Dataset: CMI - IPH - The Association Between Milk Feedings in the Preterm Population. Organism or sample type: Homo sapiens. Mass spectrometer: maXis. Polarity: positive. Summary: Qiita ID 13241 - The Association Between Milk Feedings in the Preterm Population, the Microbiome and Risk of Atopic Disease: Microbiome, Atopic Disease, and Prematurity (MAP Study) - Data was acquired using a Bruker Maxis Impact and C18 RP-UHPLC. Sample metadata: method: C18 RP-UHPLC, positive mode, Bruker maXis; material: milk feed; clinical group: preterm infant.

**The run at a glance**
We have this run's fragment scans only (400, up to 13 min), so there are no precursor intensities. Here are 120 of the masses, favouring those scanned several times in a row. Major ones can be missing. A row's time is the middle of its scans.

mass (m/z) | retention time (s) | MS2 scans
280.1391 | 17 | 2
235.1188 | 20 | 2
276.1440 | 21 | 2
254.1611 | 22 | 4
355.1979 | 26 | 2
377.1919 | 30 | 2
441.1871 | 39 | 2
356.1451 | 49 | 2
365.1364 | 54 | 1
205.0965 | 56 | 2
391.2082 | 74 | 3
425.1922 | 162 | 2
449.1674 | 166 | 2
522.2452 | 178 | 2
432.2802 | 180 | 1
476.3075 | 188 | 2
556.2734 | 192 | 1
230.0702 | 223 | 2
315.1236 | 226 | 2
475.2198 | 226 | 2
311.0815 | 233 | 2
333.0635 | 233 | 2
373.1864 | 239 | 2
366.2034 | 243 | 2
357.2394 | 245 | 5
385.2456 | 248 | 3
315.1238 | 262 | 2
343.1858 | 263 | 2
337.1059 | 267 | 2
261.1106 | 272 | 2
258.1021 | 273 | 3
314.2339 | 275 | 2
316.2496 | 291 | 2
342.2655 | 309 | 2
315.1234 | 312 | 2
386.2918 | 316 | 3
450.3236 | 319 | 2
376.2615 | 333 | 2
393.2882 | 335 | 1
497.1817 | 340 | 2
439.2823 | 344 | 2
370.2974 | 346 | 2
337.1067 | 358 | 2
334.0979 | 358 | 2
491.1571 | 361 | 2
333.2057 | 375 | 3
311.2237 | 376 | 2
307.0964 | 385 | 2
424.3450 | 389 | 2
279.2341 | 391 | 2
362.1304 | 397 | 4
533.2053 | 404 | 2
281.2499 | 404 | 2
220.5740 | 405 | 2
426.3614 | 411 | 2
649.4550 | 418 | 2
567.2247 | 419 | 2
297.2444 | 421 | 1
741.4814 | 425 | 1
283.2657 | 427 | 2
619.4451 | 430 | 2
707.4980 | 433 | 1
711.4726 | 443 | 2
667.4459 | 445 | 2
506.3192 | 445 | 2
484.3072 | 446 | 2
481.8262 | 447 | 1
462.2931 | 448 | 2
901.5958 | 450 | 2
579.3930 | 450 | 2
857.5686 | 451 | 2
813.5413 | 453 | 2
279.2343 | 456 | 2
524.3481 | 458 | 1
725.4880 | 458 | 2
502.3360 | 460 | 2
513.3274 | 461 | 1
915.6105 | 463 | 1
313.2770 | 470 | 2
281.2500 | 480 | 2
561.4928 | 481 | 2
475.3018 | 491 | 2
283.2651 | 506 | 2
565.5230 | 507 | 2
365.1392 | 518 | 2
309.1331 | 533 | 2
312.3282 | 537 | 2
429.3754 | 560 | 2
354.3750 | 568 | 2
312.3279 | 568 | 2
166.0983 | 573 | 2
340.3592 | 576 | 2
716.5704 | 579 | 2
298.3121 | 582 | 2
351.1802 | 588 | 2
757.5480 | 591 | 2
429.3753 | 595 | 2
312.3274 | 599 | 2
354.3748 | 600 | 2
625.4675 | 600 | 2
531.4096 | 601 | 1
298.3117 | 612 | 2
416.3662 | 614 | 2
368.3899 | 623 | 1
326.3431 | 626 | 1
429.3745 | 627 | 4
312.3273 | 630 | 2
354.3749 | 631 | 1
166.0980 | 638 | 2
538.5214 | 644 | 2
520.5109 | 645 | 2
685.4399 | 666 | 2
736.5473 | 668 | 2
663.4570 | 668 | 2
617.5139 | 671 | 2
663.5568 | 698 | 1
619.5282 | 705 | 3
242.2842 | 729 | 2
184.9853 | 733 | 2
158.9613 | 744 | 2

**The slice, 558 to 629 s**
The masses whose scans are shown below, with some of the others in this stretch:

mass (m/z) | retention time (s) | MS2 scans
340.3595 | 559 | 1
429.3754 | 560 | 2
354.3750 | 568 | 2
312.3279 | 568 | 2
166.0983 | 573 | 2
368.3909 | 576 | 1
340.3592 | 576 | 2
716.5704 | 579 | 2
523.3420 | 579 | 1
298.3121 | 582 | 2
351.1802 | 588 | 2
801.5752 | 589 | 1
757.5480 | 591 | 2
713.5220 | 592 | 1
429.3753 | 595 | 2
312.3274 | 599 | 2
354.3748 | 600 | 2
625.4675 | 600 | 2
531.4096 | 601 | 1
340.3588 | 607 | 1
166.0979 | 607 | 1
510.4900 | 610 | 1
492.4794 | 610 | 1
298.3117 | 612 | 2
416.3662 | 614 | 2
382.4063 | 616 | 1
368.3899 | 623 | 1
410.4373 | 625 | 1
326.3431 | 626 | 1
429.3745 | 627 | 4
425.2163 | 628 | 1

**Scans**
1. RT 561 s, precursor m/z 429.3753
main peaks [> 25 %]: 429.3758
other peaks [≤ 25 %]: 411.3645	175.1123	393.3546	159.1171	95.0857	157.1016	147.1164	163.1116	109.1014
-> Tentatively CCC(CCC(C)C1CCC2C3C(=O)C=C4CC(O)CCC4(C)C3CCC12C)C(C)C or a related isomer (C29H48O2, [M+H]+). Likely class: Steroids and steroid derivatives.
Candidates for C29H48O2 [M+H]+, with the chance of each:
CCC(CCC(C)C1CCC2C3C(=O)C=C4CC(O)CCC4(C)C3CCC12C)C(C)C, p=0.35
CCC(CCC(C)C1CCC2C3C(C=O)=C4CC(O)CCC4(C)C3CCC12C)C(C)C, p=0.07
Stigmastane-3,6-dione, CCC(CCC(C)C1CCC2C3CC(=O)C4CC(=O)CCC4(C)C3CCC12C)C(C)C, p=0.05
none of these, p=0.53
Peaks:
429.3758 C29H49O2+ (precursor)
411.3645 C29H47O+ (H2O lost)
393.3546 C29H45+ (2 H2O lost)
175.1123 C12H15O+
163.1116 C11H15O+
159.1171 C12H15+
157.1016 C12H13+
147.1164 C11H15+
109.1014 C8H13+
95.0857 C7H11+

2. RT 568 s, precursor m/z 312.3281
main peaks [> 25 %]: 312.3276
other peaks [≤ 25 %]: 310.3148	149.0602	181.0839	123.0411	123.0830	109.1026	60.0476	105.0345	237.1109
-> Best ion formula, uncertain: C20H42NO+.

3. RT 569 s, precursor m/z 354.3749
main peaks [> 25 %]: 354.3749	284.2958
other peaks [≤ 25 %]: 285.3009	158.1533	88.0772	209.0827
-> Ion C23H48NO+, likely [M+H]+ of C23H47NO; structure open.
Peaks:
354.3749 C23H48NO+ (precursor)
284.2958 C18H38NO+ (C5H10 lost)
158.1533 C9H20NO+
88.0772 C4H10NO+

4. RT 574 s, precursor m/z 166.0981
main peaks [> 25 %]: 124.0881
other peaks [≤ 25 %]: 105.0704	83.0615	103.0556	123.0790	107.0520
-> Best ion formula, uncertain: C8H12N3O+.
Peaks:
124.0881 C6H10N3+ (C2H2O lost)
83.0615 C4H7N2+ (C4H5NO lost)

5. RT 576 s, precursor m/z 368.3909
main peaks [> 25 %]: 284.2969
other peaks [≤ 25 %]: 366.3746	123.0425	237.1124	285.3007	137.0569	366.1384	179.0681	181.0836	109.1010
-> Best ion formula, uncertain: C24H50NO+. A better scan would help confirm this.

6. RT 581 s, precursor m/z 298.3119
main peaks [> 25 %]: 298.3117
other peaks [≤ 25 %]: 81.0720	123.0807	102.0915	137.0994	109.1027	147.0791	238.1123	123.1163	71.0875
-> Ion C19H40NO+, likely [M+H]+ of C19H39NO; structure open. A better scan would help confirm this.
Peaks:
298.3117 C19H40NO+ (precursor)
123.1163 C9H15+
109.1027 C8H13+
102.0915 C5H12NO+
81.0720 C6H9+
71.0875 C5H11+

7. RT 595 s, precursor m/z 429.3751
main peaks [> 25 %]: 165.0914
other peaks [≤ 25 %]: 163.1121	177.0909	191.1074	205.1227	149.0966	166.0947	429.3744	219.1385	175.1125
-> Best ion formula, uncertain: C29H49O2+. A better scan would help confirm this.
Candidates for C29H48O2 [M+H]+, with the chance of each:
C=C(C)CCCC(C)CCCC(C)CCCC1(C)CCc2c(C)c(O)c(C)c(C)c2O1, p=0.28
none of these, p=0.72
Peaks:
429.3744 C29H49O2+ (precursor)
219.1385 C14H19O2+
205.1227 C13H17O2+
191.1074 C12H15O2+
177.0909 C11H13O2+
175.1125 C12H15O+
165.0914 C10H13O2+
163.1121 C11H15O+
149.0966 C10H13O+

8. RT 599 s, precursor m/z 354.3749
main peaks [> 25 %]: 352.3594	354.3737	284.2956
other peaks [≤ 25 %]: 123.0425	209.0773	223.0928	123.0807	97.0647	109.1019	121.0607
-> The ion is C23H48NO+.

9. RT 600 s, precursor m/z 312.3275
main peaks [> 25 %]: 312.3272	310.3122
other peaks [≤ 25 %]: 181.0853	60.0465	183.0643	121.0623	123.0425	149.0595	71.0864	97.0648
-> Ion C20H42NO+, likely [M+H]+ of C20H41NO; structure open.

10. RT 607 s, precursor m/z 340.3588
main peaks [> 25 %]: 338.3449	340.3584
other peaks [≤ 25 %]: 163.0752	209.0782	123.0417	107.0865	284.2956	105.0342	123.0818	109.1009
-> The ion is C22H46NO+. A better scan would help confirm this.

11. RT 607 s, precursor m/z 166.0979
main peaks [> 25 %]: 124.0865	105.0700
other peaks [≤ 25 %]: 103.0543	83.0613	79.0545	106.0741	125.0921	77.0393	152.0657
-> Best ion formula, uncertain: C8H12N3O+.
Peaks:
124.0865 C6H10N3+ (C2H2O lost)
83.0613 C4H7N2+ (C4H5NO lost)
79.0545 C6H7+ (C2H5N3O lost)
77.0393 C6H5+ (C2H7N3O lost)

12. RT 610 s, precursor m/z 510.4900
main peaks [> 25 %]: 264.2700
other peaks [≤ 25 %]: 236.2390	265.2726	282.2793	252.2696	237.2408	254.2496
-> A weak lead: Cer 32:1;O2, C32H63NO3, [M+H]+.
Peaks:
282.2793 C18H36NO+
264.2700 C18H34N+
254.2496 C16H32NO+
252.2696 C17H34N+
236.2390 C16H30N+

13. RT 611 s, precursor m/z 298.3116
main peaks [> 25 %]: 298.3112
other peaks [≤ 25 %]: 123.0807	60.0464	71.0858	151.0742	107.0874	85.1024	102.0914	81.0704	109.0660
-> Best ion formula, uncertain: C19H40NO+. A better scan would help confirm this.
Peaks:
298.3112 C19H40NO+ (precursor)
107.0874 C8H11+
102.0914 C5H12NO+
85.1024 C6H13+
81.0704 C6H9+
71.0858 C5H11+
60.0464 C2H6NO+

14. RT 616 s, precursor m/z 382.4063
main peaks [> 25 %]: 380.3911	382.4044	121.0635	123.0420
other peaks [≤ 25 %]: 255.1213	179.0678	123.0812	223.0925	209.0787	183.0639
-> Best ion formula, uncertain: C25H52NO+.

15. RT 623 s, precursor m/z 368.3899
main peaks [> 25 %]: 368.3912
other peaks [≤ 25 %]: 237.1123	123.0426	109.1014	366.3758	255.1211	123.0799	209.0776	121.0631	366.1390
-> Best ion formula, uncertain: C24H50NO+. The call may need more than this one scan.

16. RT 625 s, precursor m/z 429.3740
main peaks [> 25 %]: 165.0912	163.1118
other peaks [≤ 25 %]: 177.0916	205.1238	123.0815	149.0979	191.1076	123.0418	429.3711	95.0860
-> Best ion formula, uncertain: C29H49O2+.
Candidates, with the chance of each:
C=C(C)CCCC(C)CCCC(C)CCCC1(C)CCc2c(C)c(O)c(C)c(C)c2O1 as [M+H]+, p=0.27
Tocopherylquinone, CC1=C(C)C(=O)C(CCC(C)(O)CCCC(C)CCCC(C)CCCC(C)C)=C(C)C1=O as [M+H-H2O]+, p=0.08
none of these, p=0.65
Peaks:
429.3711 C29H49O2+ (precursor)
205.1238 C13H17O2+
191.1076 C12H15O2+
177.0916 C11H13O2+
165.0912 C10H13O2+
163.1118 C11H15O+
149.0979 C10H13O+
123.0815 C8H11O+
95.0860 C7H11+

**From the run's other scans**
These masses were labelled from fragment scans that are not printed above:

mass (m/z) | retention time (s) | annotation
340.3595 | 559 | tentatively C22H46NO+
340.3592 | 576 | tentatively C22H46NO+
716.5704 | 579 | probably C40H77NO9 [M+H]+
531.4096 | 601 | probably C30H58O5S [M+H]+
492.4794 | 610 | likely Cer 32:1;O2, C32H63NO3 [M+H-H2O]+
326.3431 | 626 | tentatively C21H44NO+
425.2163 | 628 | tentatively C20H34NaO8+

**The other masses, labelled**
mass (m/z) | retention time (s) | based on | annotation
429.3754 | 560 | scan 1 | tentatively CCC(CCC(C)C1CCC2C3C(=O)C=C4CC(O)CCC4(C)C3CCC12C)C(C)C or an isomer, C29H48O2 [M+H]+
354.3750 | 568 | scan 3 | probably C23H47NO [M+H]+
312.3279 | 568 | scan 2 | tentatively C20H42NO+
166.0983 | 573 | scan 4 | tentatively C8H12N3O+
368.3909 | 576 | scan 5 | tentatively C24H50NO+
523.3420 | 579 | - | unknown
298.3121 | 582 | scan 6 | probably C19H39NO [M+H]+
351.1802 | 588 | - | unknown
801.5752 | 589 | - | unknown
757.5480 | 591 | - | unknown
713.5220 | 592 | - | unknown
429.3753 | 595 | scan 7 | tentatively C29H49O2+
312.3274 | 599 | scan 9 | probably C20H41NO [M+H]+
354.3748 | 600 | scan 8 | probably C23H48NO+
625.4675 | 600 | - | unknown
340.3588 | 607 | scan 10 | probably C22H46NO+
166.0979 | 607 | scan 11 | tentatively C8H12N3O+
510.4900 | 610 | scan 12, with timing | probably [M+H]+ of the molecule that gives 492.4794 (likely Cer 32:1;O2)
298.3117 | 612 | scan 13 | tentatively C19H40NO+
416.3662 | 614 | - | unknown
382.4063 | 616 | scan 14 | tentatively C25H52NO+
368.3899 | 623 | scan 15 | tentatively C24H50NO+
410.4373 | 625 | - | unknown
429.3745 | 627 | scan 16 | tentatively C29H49O2+

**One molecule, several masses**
- At 610 s, 2 masses probably come from one molecule, likely Cer 32:1;O2 (C32H63NO3): 492.4794 [M+H-H2O]+ and 510.4900 [M+H]+.